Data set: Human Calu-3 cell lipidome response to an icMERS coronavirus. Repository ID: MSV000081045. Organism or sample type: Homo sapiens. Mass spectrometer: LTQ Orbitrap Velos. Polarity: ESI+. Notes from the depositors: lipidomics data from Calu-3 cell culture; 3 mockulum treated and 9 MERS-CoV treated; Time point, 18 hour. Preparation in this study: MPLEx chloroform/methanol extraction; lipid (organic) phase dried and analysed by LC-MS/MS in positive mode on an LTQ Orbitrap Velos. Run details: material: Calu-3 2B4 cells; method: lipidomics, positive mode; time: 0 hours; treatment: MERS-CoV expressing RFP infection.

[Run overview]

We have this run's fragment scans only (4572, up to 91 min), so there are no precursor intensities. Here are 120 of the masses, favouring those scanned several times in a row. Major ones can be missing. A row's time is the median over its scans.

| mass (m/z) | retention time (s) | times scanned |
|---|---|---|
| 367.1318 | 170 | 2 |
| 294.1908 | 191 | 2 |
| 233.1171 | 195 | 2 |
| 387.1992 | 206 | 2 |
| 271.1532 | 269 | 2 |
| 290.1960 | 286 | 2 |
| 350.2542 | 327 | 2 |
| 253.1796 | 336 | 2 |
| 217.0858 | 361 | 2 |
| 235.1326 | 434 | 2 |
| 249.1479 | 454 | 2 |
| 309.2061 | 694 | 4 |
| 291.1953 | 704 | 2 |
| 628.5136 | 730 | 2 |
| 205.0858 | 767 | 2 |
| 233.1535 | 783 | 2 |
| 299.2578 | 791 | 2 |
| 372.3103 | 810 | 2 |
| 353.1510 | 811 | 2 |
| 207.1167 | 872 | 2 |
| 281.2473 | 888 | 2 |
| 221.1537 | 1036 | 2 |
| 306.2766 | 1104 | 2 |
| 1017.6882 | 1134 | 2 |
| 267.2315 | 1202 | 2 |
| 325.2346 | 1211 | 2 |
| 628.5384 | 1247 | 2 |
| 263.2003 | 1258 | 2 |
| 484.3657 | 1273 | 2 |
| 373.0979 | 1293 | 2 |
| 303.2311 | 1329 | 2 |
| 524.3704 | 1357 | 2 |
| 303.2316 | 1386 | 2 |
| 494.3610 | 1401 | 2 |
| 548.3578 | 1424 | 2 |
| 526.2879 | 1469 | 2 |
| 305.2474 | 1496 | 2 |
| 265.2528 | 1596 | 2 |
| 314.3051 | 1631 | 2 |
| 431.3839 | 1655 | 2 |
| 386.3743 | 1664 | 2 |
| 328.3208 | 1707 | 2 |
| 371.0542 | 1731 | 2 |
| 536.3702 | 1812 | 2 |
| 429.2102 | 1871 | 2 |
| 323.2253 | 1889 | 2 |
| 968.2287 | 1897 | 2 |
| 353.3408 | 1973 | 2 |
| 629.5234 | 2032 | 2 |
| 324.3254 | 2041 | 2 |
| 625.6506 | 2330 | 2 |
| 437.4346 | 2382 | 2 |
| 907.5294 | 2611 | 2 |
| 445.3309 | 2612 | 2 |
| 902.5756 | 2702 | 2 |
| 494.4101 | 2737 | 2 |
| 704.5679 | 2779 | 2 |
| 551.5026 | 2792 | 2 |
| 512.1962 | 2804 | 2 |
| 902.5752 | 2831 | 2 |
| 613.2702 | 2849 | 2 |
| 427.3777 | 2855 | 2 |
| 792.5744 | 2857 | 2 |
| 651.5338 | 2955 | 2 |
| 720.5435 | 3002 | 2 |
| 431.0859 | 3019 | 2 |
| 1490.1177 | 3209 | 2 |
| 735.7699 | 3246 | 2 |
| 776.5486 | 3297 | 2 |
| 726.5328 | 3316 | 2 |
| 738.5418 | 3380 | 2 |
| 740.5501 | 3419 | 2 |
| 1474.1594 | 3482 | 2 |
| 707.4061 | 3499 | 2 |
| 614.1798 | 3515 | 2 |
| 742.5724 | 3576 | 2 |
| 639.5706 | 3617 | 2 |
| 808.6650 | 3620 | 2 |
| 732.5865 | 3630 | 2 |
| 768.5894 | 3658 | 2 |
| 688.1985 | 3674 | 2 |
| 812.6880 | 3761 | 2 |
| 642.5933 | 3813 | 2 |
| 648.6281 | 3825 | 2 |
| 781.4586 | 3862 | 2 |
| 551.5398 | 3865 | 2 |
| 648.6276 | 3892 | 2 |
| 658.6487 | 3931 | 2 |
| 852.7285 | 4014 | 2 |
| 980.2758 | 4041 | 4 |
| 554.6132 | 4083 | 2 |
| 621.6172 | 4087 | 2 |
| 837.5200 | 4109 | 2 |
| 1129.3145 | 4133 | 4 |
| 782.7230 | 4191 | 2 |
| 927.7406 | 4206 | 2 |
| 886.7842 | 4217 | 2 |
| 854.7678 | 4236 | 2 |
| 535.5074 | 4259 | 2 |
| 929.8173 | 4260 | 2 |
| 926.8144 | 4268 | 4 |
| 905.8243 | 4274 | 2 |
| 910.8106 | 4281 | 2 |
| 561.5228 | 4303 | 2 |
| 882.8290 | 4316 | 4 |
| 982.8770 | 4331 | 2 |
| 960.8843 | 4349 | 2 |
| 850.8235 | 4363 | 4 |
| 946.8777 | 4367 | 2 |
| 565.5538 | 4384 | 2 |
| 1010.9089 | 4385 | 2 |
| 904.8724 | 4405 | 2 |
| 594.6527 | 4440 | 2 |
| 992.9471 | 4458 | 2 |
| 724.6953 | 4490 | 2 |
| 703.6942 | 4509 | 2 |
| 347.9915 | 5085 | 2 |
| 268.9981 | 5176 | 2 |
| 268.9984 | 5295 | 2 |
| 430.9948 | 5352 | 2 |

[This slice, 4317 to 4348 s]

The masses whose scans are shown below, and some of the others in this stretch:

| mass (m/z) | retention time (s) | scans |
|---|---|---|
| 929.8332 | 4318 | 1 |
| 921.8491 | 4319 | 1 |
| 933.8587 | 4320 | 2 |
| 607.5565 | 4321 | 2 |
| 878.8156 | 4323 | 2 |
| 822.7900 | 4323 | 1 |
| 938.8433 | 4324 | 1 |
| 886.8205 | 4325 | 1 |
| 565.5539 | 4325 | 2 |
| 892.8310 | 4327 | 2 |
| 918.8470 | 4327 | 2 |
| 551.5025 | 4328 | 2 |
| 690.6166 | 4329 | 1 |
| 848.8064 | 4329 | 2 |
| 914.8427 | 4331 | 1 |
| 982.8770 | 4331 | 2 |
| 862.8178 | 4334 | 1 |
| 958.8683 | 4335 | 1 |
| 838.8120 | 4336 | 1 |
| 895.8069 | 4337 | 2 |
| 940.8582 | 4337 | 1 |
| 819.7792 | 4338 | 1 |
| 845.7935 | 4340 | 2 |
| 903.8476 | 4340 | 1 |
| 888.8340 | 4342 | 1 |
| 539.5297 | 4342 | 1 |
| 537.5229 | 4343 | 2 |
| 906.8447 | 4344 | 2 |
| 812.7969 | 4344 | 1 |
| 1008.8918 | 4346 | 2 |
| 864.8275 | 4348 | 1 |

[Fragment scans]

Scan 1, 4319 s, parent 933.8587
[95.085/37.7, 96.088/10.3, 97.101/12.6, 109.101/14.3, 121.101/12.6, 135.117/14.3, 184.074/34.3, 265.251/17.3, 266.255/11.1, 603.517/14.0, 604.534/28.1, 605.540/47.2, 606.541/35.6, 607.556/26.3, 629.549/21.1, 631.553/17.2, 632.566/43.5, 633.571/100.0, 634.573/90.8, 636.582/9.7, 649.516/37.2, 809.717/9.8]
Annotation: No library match. Formula: undetermined. By mass alone: 135.117 C10H15+, 121.101 C9H13+, 109.101 C8H13+, 97.101 C7H13+, 95.085 C7H11+.

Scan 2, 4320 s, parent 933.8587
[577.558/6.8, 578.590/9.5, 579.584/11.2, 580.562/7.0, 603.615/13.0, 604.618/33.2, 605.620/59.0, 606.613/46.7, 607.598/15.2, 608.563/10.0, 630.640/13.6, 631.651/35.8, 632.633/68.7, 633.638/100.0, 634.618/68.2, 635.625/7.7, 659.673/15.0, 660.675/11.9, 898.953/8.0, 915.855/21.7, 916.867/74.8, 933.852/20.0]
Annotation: Best ion formula, uncertain: C58H113N2O6+. This scan alone may not settle the call.

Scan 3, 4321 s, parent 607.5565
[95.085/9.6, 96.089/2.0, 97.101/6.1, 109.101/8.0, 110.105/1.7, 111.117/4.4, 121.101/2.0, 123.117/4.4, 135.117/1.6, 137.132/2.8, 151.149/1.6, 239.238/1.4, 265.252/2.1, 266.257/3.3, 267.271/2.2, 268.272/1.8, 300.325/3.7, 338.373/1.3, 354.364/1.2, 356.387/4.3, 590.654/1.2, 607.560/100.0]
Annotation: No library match. Candidate ion formulas, none certain: C41H71N2O+ 0.19. By mass alone: 137.132 C10H17+, 135.117 C10H15+, 123.117 C9H15+, 121.101 C9H13+, 111.117 C8H15+, 109.101 C8H13+, 97.101 C7H13+, 95.085 C7H11+.

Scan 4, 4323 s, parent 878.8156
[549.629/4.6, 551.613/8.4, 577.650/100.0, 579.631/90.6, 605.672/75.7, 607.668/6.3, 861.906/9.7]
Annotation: Best ion formula, uncertain: C55H108NO6+. Confidence 0.79.
Annotated peaks: 551.613 = C38H79O+

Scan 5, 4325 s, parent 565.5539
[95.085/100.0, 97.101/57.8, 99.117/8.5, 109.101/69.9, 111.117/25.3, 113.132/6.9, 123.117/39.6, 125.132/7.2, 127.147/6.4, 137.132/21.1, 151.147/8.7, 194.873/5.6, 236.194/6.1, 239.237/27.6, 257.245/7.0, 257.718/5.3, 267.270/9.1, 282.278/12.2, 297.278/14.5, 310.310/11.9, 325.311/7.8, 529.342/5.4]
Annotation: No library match. Candidate ion formulas, none certain: C37H73O3+ 0.78. The first would be C37H72O3 as [M+H]+. Under C37H73O3+: peaks explained: 325.311 C21H41O2+, 297.278 C19H37O2+, 239.237 C16H31O+, 151.147 C11H19+, 137.132 C10H17+, 127.147 C9H19+, 125.132 C9H17+, 123.117 C9H15+, 113.132 C8H17+, 111.117 C8H15+, 109.101 C8H13+, 99.117 C7H15+, 97.101 C7H13+, 95.085 C7H11+.

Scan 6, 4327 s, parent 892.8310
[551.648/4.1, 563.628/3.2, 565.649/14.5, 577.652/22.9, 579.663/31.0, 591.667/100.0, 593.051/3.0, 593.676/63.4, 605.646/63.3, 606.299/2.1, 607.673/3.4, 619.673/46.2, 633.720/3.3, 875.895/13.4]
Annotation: Best ion formula, uncertain: C56H110NO6+. Confidence 0.64.
Annotated peaks: 619.673 = C43H87O+

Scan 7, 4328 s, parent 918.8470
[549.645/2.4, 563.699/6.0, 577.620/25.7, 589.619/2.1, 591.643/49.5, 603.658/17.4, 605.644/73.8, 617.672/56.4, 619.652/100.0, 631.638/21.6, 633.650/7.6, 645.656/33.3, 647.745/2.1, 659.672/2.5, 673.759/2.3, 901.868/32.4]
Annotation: Best ion formula, uncertain: C58H112NO6+.

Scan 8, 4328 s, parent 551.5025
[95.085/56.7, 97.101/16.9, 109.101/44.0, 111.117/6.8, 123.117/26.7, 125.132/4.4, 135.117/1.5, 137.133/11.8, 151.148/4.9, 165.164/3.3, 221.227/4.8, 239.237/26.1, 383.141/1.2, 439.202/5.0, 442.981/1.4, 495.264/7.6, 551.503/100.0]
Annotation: Composition C35H67O4+; not identified further. Confidence 1.00. Class: Glycerolipids.
Annotated peaks: 95.085 = C7H11+ | 97.101 = C7H13+ | 109.101 = C8H13+ | 111.117 = C8H15+ | 123.117 = C9H15+ | 125.132 = C9H17+ | 137.133 = C10H17+ | 151.148 = C11H19+ | 165.164 = C12H21+ | 221.227 = C16H29+ | 239.237 = C16H31O+ | 551.503 = C35H67O4+ precursor

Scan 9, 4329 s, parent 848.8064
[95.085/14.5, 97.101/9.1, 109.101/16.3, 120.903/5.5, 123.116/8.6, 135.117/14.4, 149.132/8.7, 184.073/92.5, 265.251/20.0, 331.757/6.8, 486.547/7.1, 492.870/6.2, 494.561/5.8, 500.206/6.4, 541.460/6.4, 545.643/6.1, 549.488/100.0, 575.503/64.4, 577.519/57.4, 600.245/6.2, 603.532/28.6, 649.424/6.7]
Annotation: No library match. Formula: undetermined. By mass alone: 149.132 C11H17+, 135.117 C10H15+, 123.116 C9H15+, 109.101 C8H13+, 97.101 C7H13+, 95.085 C7H11+.

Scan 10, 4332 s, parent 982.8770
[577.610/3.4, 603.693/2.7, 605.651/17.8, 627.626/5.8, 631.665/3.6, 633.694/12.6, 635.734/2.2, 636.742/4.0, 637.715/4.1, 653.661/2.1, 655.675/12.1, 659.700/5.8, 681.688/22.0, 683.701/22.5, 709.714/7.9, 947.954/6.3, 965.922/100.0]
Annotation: Best ion formula, uncertain: C63H116NO6+. This scan alone may not settle the call. Much of the strong signal is not assigned to this ion.

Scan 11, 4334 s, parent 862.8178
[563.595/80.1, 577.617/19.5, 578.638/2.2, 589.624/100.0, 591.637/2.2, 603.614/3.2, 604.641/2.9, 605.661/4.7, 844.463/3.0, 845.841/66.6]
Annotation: Best ion formula, uncertain: C55H108NO5+. This scan alone may not settle the call.

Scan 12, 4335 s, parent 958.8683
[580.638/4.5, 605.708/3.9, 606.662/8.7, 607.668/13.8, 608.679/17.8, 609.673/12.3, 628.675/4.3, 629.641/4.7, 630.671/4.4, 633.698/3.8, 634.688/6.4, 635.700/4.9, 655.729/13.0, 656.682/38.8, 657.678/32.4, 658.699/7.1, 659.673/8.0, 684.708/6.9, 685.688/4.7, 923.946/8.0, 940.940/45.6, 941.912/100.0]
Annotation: Best ion formula, uncertain: C61H114NO6+. What was isolated is the M+2 isotope of that ion.

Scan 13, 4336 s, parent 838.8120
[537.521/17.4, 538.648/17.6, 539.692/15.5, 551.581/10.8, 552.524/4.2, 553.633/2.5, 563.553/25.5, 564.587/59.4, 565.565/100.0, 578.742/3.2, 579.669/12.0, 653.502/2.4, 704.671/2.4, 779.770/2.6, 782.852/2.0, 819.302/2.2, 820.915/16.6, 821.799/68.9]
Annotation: Best ion formula, uncertain: C53H106NO5+. What was isolated is the M+2 isotope of that ion.

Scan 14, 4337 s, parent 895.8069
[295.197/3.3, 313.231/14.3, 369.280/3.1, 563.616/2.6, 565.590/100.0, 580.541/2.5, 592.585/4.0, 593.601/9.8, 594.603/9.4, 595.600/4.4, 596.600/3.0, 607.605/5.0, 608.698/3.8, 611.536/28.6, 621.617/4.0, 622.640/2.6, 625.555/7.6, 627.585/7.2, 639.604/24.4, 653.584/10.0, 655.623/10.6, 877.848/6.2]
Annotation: C59H107O5+; most likely C59H106O5 as [M+H]+. No structure assigned. Confidence 0.88. Class: Glycerolipids. This scan alone may not settle the call.
Annotated peaks: 565.590 = C38H77O2+ | 593.601 = C43H77+ | 595.600 = C39H79O3+ | 621.617 = C41H81O3+ | 625.555 = C42H73O3+ | 639.604 = C44H79O2+ | 653.584 = C44H77O3+ | 655.623 = C41H83O5+

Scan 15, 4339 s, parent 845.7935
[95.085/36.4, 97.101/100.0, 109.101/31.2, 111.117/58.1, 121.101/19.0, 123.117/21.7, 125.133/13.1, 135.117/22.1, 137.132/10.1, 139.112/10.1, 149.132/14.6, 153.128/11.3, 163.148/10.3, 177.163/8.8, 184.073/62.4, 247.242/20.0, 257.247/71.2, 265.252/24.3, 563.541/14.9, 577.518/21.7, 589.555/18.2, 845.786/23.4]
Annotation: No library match. Formula: undetermined. By mass alone: 163.148 C12H19+, 153.128 C10H17O+, 149.132 C11H17+, 139.112 C9H15O+, 137.132 C10H17+, 135.117 C10H15+, 125.133 C9H17+, 123.117 C9H15+, 121.101 C9H13+, 111.117 C8H15+, 109.101 C8H13+, 97.101 C7H13+, 95.085 C7H11+.

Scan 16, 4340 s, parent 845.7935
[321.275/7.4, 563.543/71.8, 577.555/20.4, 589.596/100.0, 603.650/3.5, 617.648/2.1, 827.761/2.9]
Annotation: Best ion formula, uncertain: C55H105O5+. This scan alone may not settle the call.

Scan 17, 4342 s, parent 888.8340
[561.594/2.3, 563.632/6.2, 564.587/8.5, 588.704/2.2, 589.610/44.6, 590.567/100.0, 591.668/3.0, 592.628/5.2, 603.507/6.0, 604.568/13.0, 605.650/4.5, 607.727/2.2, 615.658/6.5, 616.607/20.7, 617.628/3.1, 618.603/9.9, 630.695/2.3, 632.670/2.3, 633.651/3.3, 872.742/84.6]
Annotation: Best ion formula, uncertain: C57H110NO5+. This scan alone may not settle the call.

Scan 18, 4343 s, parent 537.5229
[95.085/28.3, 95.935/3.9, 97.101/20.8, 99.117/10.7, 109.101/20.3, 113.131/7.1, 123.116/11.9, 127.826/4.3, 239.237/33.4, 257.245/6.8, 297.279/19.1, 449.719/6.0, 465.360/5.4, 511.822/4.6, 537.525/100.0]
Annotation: Best ion formula, uncertain: C35H69O3+. Confidence 0.70.
Annotated peaks: 95.085 = C7H11+ | 97.101 = C7H13+ | 99.117 = C7H15+ | 109.101 = C8H13+ | 123.116 = C9H15+ | 239.237 = C16H31O+ | 297.279 = C19H37O2+ | 537.525 = C35H69O3+ precursor

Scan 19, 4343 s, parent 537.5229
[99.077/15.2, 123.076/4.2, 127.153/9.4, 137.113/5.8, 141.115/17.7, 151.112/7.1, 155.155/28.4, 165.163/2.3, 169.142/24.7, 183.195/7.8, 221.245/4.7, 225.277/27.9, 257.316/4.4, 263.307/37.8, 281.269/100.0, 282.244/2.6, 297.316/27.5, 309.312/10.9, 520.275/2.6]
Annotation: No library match. Formula: undetermined. By mass alone: 155.155 C9H19N2+, 151.112 C10H15O+.

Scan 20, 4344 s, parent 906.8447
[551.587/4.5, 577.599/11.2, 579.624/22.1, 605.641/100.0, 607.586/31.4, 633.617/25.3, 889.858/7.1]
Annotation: Best ion formula, uncertain: C57H112NO6+. This scan alone may not settle the call.

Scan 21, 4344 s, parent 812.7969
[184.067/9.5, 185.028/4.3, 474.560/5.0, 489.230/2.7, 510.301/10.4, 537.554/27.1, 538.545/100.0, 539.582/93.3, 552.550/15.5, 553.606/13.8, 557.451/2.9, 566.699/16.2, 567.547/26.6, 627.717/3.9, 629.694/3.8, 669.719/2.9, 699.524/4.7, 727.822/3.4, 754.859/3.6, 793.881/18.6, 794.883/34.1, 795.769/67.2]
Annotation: Best ion formula, uncertain: C51H104NO5+. What was isolated is the M+2 isotope of that ion.

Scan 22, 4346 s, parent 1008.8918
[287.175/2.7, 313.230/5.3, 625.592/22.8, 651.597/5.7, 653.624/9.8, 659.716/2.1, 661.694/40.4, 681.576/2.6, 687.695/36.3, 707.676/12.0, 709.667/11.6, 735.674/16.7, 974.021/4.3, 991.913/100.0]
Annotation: Best ion formula, uncertain: C65H118NO6+.

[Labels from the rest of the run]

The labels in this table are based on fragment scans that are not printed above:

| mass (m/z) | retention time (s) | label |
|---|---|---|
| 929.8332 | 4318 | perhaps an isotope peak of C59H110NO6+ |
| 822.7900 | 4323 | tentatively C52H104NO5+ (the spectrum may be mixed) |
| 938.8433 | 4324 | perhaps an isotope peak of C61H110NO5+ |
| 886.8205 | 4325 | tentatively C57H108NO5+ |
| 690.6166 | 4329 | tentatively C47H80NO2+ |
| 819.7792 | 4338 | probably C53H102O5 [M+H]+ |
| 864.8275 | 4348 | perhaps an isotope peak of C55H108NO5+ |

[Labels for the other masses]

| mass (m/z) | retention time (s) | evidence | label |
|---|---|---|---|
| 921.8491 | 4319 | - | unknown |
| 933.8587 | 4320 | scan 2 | tentatively C58H113N2O6+ |
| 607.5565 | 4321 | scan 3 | unknown |
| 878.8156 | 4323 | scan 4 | tentatively C55H108NO6+ |
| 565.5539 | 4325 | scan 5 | unknown |
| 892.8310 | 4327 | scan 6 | tentatively C56H110NO6+ |
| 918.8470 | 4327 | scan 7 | tentatively C58H112NO6+ |
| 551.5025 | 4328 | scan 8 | C35H67O4+ |
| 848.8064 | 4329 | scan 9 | unknown |
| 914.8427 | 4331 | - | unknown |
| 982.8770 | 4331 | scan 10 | tentatively C63H116NO6+ (the spectrum may be mixed) |
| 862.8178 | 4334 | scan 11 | tentatively C55H108NO5+ |
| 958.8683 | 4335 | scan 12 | perhaps an isotope peak of C61H114NO6+ |
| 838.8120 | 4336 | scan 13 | perhaps an isotope peak of C53H106NO5+ |
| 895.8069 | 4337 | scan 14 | probably C59H106O5 [M+H]+ |
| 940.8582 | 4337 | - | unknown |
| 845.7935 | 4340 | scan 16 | tentatively C55H105O5+ |
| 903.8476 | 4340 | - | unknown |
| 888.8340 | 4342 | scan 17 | tentatively C57H110NO5+ |
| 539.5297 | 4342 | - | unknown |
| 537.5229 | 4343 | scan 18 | tentatively C35H69O3+ |
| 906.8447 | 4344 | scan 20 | tentatively C57H112NO6+ |
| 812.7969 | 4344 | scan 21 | perhaps an isotope peak of C51H104NO5+ |
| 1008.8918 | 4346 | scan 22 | tentatively C65H118NO6+ |